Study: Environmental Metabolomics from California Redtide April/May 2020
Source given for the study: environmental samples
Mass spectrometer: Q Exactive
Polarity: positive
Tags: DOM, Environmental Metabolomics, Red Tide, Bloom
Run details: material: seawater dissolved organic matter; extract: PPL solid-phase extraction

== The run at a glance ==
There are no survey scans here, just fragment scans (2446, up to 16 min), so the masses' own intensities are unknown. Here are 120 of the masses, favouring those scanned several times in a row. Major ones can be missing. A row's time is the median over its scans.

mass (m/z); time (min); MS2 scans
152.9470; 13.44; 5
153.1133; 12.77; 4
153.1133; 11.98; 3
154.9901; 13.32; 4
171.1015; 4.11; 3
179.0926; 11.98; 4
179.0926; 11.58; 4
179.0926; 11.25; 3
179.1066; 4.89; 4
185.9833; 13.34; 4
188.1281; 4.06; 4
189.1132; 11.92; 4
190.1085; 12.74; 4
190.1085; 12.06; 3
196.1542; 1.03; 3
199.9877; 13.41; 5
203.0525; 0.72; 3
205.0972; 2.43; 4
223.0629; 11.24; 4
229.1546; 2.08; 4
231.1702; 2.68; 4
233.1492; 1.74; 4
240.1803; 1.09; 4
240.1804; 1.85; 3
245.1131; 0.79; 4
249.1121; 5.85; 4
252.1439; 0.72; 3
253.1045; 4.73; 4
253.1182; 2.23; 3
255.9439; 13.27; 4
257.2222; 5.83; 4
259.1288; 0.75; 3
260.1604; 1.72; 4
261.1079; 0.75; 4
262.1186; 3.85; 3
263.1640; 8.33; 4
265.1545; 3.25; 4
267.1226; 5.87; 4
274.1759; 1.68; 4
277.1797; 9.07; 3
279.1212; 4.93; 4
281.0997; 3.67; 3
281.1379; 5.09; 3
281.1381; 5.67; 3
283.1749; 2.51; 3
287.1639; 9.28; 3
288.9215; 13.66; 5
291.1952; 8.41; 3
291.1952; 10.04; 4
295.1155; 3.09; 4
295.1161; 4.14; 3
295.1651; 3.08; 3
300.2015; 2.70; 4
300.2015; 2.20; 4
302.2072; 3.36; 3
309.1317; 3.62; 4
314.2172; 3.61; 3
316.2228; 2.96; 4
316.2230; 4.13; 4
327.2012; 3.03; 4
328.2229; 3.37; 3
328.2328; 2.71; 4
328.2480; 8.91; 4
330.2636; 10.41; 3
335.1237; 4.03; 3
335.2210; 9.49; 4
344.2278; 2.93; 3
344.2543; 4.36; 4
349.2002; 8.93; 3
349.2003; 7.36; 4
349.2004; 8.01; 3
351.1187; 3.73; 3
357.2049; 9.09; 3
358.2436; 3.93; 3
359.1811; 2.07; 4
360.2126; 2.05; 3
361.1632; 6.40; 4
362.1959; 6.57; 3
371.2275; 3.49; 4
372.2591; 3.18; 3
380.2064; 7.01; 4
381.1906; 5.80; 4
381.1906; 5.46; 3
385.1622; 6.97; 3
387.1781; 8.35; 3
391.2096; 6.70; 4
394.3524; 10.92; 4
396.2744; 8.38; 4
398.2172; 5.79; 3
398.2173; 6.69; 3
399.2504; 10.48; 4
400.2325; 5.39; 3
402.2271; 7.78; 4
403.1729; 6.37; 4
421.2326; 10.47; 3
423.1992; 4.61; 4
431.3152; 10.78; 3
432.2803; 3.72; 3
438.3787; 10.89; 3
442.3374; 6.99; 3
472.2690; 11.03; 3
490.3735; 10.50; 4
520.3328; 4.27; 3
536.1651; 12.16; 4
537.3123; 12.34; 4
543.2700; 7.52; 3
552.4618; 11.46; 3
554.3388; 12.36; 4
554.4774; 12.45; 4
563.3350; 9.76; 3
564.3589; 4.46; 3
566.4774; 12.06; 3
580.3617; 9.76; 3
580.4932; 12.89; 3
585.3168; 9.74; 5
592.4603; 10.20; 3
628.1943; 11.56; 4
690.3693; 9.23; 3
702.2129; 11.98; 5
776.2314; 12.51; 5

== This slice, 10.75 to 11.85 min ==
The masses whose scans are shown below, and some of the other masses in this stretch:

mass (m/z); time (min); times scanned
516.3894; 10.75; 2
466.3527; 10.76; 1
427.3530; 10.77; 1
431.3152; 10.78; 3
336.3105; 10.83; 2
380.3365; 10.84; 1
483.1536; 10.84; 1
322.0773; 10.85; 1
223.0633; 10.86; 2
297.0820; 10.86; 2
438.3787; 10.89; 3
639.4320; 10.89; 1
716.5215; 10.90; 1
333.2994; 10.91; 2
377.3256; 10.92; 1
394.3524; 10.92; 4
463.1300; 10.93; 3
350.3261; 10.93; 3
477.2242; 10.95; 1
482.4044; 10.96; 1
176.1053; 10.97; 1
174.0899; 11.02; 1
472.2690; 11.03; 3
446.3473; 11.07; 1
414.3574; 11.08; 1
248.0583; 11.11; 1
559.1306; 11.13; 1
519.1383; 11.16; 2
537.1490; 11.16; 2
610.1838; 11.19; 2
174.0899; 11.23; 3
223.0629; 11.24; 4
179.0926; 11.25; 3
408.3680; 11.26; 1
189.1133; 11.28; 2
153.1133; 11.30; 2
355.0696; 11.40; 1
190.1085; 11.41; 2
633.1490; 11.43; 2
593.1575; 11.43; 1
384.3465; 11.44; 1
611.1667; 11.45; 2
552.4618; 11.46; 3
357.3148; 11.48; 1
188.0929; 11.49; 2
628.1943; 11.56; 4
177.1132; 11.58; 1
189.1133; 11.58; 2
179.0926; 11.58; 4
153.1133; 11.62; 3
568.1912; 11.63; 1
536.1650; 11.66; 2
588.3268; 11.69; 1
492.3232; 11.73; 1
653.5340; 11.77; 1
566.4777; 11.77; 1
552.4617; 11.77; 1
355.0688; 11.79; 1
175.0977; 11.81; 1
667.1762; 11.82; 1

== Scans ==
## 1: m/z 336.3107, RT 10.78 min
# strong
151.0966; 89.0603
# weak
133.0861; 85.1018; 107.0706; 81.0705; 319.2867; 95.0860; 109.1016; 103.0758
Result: Likely Triethylene Glycol Monododecyl Ether, CCCCCCCCCCCCOCCOCCOCCO or a close isomer (C18H38O4, [M+NH4]+). Likely class: Organooxygen compounds.
Annotated peaks:
  151.0966 = C6H15O4+
  107.0706 = C4H11O3+
  85.1018 = C6H13+

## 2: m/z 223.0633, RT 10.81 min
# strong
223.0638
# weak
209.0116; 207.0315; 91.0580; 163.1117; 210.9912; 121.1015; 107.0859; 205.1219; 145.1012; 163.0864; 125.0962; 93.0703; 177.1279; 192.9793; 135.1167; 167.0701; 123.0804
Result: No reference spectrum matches. Formula: undetermined. By mass alone: 163.0864 C9H11N2O+, 125.0962 C8H13O+, 107.0859 C8H11+, 93.0703 C7H9+.

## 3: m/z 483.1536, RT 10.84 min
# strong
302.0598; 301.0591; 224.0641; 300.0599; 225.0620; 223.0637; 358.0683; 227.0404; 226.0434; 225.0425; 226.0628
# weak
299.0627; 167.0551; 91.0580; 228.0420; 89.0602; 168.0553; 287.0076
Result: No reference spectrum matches. Formula: undetermined. By mass alone: 89.0602 C4H9O2+.

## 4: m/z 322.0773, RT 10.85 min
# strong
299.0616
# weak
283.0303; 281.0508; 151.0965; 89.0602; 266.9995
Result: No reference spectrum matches. Formula: undetermined. By mass alone: 89.0602 C4H9O2+.

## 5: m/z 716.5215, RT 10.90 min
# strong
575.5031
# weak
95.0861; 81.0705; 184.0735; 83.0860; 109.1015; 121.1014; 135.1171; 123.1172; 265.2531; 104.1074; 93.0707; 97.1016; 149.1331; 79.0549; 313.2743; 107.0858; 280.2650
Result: Ion formula C39H75NO8P+; adduct and structure open. Likely class: Glycerophospholipids.
Annotated peaks:
  575.5031 = C37H67O4+
  265.2531 = C18H33O+
  184.0735 = C5H15NO4P+
  149.1331 = C11H17+
  135.1171 = C10H15+
  123.1172 = C9H15+
  109.1015 = C8H13+
  104.1074 = C5H14NO+
  97.1016 = C7H13+
  95.0861 = C7H11+
  93.0707 = C7H9+
  83.0860 = C6H11+
  81.0705 = C6H9+
  79.0549 = C6H7+

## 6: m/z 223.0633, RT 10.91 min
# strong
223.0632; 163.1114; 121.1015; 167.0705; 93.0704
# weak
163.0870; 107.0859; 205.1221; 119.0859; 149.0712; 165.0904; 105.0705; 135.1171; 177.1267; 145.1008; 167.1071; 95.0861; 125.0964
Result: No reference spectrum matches. Formula: undetermined. By mass alone: 125.0964 C8H13O+, 119.0859 C9H11+, 107.0859 C8H11+, 105.0705 C8H9+, 95.0861 C7H11+, 93.0704 C7H9+.

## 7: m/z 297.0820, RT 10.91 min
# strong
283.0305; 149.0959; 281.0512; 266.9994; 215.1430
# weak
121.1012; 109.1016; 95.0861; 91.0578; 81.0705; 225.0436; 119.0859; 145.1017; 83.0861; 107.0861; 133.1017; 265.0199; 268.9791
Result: Likely metal adduct ion.

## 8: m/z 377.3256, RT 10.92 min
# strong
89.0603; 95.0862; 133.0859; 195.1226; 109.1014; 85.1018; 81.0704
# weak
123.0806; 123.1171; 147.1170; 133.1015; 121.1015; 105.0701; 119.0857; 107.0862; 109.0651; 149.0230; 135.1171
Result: Ion C21H45O5+, likely [M+H]+ of C21H44O5; structure open. Likely class: Organooxygen compounds.
Structure candidates for C21H44O5 [M+H]+, most likely first:
  2-[2-[2-(2-tridecoxyethoxy)ethoxy]ethoxy]ethanol, CCCCCCCCCCCCCOCCOCCOCCOCCO (10%)
  not listed (90%)
Annotated peaks:
  195.1226 = C8H19O5+
  147.1170 = C11H15+
  135.1171 = C10H15+
  123.1171 = C9H15+
  119.0857 = C9H11+
  109.1014 = C8H13+
  109.0651 = C7H9O+
  107.0862 = C8H11+
  105.0701 = C8H9+
  95.0862 = C7H11+
  85.1018 = C6H13+
  81.0704 = C6H9+

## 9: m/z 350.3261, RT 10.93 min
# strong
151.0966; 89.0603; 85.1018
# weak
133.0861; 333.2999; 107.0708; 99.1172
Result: Tentatively 2-[2-(2-tridecoxyethoxy)ethoxy]ethanol, CCCCCCCCCCCCCOCCOCCOCCO or a related isomer (C19H40O4, [M+NH4]+). Likely class: Organooxygen compounds.
Annotated peaks:
  333.2999 = C19H41O4+
  151.0966 = C6H15O4+
  107.0708 = C4H11O3+
  85.1018 = C6H13+

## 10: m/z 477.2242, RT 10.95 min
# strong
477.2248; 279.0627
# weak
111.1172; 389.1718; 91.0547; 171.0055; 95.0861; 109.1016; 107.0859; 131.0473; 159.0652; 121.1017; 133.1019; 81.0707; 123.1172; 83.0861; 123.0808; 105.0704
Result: Tentatively CC(C)C(=O)OCC(C)(C)C(OC(=O)c1ccccc1C(=O)OCc1ccccc1)C(C)C or a related isomer (C27H34O6, [M+Na]+). Likely class: Benzene and substituted derivatives.
Annotated peaks:
  477.2248 = C27H34NaO6+ precursor
  279.0627 = C15H12NaO4+
  111.1172 = C8H15+
  109.1016 = C8H13+
  95.0861 = C7H11+
  91.0547 = C7H7+

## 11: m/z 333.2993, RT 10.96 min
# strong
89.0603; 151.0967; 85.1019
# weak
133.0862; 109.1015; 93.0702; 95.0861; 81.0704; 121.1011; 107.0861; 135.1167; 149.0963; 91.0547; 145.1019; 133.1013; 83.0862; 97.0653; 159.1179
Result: Elutes with scan 9, and the two masses fit one molecule, C19H40O4, as [M+NH4]+ there and [M+H]+ here. Tentatively 2-[2-(2-tridecoxyethoxy)ethoxy]ethanol, CCCCCCCCCCCCCOCCOCCOCCO or a related isomer (C19H40O4, [M+H]+). Likely class: Organooxygen compounds.
Annotated peaks:
  151.0967 = C6H15O4+
  135.1167 = C10H15+
  109.1015 = C8H13+
  107.0861 = C8H11+
  95.0861 = C7H11+
  93.0702 = C7H9+
  91.0547 = C7H7+
  85.1019 = C6H13+
  81.0704 = C6H9+

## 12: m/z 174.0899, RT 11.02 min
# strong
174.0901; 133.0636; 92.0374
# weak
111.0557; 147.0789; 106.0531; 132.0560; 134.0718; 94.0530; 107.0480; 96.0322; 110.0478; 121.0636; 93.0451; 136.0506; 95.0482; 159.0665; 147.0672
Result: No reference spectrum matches. Formula: undetermined. Losses from the precursor: HCN to 147.0789. By mass alone: 134.0718 C7H8N3+, 132.0560 C7H6N3+.

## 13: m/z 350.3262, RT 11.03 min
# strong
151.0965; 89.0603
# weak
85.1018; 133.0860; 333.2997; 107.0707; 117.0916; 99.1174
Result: Tentatively 2-[2-(2-tridecoxyethoxy)ethoxy]ethanol, CCCCCCCCCCCCCOCCOCCOCCO or a related isomer (C19H40O4, [M+NH4]+). Likely class: Organooxygen compounds.
Annotated peaks:
  333.2997 = C19H41O4+
  151.0965 = C6H15O4+
  107.0707 = C4H11O3+
  85.1018 = C6H13+

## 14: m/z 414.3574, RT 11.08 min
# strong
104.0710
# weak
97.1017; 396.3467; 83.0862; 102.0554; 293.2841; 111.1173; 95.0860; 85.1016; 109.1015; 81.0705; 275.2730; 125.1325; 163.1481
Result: Ion formula C24H48NO4+; adduct and structure open. Likely class: Carboxylic acids and derivatives.
Annotated peaks:
  293.2841 = C20H37O+
  111.1173 = C8H15+
  104.0710 = C4H10NO2+
  102.0554 = C4H8NO2+
  97.1017 = C7H13+
  95.0860 = C7H11+
  85.1016 = C6H13+
  83.0862 = C6H11+

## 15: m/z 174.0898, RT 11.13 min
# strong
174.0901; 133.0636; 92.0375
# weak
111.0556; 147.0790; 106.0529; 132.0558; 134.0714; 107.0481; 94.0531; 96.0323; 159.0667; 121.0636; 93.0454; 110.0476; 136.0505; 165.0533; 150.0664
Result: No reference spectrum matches. Formula: undetermined. Losses from the precursor: HCN to 147.0790. By mass alone: 134.0714 C7H8N3+, 132.0558 C7H6N3+.

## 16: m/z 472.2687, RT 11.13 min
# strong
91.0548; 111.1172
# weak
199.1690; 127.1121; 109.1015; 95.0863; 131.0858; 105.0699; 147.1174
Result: Elutes with scan 10, and the two masses fit one molecule, C27H34O6, as [M+Na]+ there and [M+NH4]+ here. Tentatively CC(C)C(=O)OCC(C)(C)C(OC(=O)c1ccccc1C(=O)OCc1ccccc1)C(C)C or a related isomer (C27H34O6, [M+NH4]+). Likely class: Benzene and substituted derivatives.
Annotated peaks:
  199.1690 = C12H23O2+
  127.1121 = C8H15O+
  111.1172 = C8H15+
  91.0548 = C7H7+

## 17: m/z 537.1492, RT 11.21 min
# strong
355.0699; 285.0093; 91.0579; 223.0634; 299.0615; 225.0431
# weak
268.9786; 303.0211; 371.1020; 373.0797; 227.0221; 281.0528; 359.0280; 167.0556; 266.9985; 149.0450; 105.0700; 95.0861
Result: Likely siloxane background ion.

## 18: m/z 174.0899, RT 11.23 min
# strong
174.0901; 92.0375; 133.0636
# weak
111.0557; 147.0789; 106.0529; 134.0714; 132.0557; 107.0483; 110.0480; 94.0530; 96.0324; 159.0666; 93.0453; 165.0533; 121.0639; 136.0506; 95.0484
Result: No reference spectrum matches. Formula: undetermined. Losses from the precursor: HCN to 147.0789. By mass alone: 134.0714 C7H8N3+, 132.0557 C7H6N3+.

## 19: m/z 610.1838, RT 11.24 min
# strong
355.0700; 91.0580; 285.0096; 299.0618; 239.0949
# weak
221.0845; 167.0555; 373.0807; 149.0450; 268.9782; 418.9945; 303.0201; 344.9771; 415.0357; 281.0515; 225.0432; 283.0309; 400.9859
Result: Likely siloxane background ion.

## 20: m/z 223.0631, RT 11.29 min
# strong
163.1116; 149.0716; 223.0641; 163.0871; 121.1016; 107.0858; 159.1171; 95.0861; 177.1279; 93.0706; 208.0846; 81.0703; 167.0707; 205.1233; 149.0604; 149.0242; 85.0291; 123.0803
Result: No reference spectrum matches. Formula: undetermined. By mass alone: 107.0858 C8H11+, 95.0861 C7H11+, 81.0703 C6H9+.

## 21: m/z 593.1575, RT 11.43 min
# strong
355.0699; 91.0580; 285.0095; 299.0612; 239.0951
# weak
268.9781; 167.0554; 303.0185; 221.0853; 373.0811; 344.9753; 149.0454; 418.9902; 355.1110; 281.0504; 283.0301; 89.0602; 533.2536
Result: Likely siloxane background ion.

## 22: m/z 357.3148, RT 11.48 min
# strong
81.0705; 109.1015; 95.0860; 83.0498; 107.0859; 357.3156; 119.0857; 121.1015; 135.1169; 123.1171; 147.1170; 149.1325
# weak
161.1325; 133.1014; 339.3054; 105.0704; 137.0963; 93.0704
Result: Ion formula C25H41O+; adduct and structure open.
Annotated peaks:
  357.3156 = C25H41O+ precursor
  339.3054 = C25H39+
  161.1325 = C12H17+
  149.1325 = C11H17+
  147.1170 = C11H15+
  137.0963 = C9H13O+
  135.1169 = C10H15+
  123.1171 = C9H15+
  119.0857 = C9H11+
  109.1015 = C8H13+
  107.0859 = C8H11+
  105.0704 = C8H9+
  95.0860 = C7H11+
  93.0704 = C7H9+
  83.0498 = C5H7O+
  81.0705 = C6H9+

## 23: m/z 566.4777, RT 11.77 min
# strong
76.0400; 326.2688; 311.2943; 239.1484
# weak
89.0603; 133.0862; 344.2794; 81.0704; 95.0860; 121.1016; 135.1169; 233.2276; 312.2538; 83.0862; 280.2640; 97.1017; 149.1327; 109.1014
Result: Ion C34H64NO5+, likely [M+H]+ of C34H63NO5; structure open. Likely class: Carboxylic acids and derivatives.
Structure candidates for C34H63NO5 [M+H]+, most likely first:
  CC(C)CCCCCCCC=CCCC(=O)OC(CCCCCCCCCCCC(C)C)CC(=O)NCC(=O)O (19%)
  CCCCCC=CCCCCCCCC(=O)OC(CCCCCCCC)CCCCCCCC(=O)NCC(=O)O (6%)
  not listed (75%)
Annotated peaks:
  344.2794 = C19H38NO4+
  326.2688 = C19H36NO3+
  312.2538 = C18H34NO3+
  311.2943 = C20H39O2+
  280.2640 = C18H34NO+
  233.2276 = C17H29+
  149.1327 = C11H17+
  135.1169 = C10H15+
  109.1014 = C8H13+
  97.1017 = C7H13+
  95.0860 = C7H11+
  83.0862 = C6H11+
  81.0704 = C6H9+
  76.0400 = C2H6NO2+

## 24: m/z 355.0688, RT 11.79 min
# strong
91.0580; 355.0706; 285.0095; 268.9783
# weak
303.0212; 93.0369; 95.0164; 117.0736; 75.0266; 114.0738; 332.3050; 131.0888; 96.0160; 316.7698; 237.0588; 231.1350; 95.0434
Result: Likely siloxane background ion.

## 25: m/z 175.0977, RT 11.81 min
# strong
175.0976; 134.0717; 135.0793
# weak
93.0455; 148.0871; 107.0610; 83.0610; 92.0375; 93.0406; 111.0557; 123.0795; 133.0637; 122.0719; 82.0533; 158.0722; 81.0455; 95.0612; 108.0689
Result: Ion formula C9H11N4+; adduct and structure open.
Annotated peaks:
  175.0976 = C9H11N4+ precursor
  158.0722 = C9H8N3+
  148.0871 = C8H10N3+
  134.0717 = C7H8N3+
  122.0719 = C6H8N3+
  107.0610 = C6H7N2+
  93.0455 = C5H5N2+
  83.0610 = C4H7N2+
  81.0455 = C4H5N2+

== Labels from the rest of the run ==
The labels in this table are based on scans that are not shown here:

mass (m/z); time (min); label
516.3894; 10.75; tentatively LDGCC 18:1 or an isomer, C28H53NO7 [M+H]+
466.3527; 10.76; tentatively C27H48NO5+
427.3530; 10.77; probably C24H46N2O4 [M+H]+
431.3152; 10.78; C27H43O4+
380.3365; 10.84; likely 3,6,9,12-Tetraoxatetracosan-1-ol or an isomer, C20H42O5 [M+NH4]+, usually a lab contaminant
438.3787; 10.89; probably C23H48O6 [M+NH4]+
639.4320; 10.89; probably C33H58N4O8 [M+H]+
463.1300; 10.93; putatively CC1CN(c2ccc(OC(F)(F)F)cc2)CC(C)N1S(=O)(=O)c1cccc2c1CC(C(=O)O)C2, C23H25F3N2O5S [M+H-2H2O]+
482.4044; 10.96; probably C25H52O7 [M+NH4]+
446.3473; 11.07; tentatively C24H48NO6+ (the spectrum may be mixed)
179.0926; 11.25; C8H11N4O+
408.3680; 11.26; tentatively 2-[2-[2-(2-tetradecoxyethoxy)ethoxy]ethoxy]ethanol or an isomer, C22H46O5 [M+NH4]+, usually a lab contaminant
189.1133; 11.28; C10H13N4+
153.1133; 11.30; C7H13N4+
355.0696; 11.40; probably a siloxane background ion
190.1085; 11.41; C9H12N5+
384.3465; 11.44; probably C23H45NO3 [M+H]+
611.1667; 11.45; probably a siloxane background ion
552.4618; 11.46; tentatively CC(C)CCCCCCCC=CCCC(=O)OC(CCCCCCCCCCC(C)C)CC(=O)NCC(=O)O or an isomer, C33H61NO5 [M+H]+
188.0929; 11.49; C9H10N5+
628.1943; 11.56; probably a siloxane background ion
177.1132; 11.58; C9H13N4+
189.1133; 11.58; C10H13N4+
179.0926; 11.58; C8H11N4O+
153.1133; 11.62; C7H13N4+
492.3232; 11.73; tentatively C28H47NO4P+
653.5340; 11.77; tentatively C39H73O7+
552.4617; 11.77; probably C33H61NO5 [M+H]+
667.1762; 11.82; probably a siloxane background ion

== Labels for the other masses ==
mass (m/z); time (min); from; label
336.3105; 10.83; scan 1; likely Triethylene Glycol Monododecyl Ether or an isomer, C18H38O4 [M+NH4]+, usually a lab contaminant
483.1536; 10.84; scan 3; unknown
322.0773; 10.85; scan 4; unknown
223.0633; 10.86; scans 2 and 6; unknown
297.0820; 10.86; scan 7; probably a metal adduct ion
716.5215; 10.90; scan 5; C39H75NO8P+
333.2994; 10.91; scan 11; tentatively 2-[2-(2-tridecoxyethoxy)ethoxy]ethanol or an isomer, C19H40O4 [M+H]+, usually a lab contaminant
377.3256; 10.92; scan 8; probably C21H44O5 [M+H]+
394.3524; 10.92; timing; probably [M+NH4]+ of the molecule that gives 377.3256 (C21H44O5)
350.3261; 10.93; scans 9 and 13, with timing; probably [M+NH4]+ of the molecule that gives 333.2994 (tentatively 2-[2-(2-tridecoxyethoxy)ethoxy]ethanol or an isomer), usually a lab contaminant
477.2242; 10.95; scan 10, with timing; probably [M+Na]+ of the molecule that gives 472.2690 (C27H34O6), usually a lab contaminant
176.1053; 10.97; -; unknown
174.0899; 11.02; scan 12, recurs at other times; unknown (perhaps background, or a peak's tail)
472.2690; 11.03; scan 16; tentatively CC(C)C(=O)OCC(C)(C)C(OC(=O)c1ccccc1C(=O)OCc1ccccc1)C(C)C or an isomer, C27H34O6 [M+NH4]+, usually a lab contaminant
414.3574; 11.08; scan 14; C24H48NO4+
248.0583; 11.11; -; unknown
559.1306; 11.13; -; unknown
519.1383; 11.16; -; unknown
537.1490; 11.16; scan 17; probably a siloxane background ion
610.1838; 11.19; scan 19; probably a siloxane background ion
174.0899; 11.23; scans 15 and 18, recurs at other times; unknown (perhaps background, or a peak's tail)
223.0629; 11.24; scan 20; unknown
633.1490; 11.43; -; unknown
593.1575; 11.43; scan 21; probably a siloxane background ion
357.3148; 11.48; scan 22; C25H41O+
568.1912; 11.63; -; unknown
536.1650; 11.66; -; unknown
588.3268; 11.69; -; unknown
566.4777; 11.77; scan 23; probably C34H63NO5 [M+H]+
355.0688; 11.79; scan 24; probably a siloxane background ion
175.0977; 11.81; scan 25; C9H11N4+

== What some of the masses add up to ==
- At 10.91 min, 2 masses probably come from one molecule, tentatively 2-[2-(2-tridecoxyethoxy)ethoxy]ethanol or an isomer (C19H40O4), usually a lab contaminant: 333.2994 [M+H]+ and 350.3261 [M+NH4]+.
- At 10.92 min, 2 masses probably come from one molecule, C21H44O5: 377.3256 [M+H]+ and 394.3524 [M+NH4]+.
- At 11.03 min, 2 masses probably come from one molecule, tentatively CC(C)C(=O)OCC(C)(C)C(OC(=O)c1ccccc1C(=O)OCc1ccccc1)C(C)C or an isomer (C27H34O6), usually a lab contaminant: 472.2690 [M+NH4]+ and 477.2242 [M+Na]+.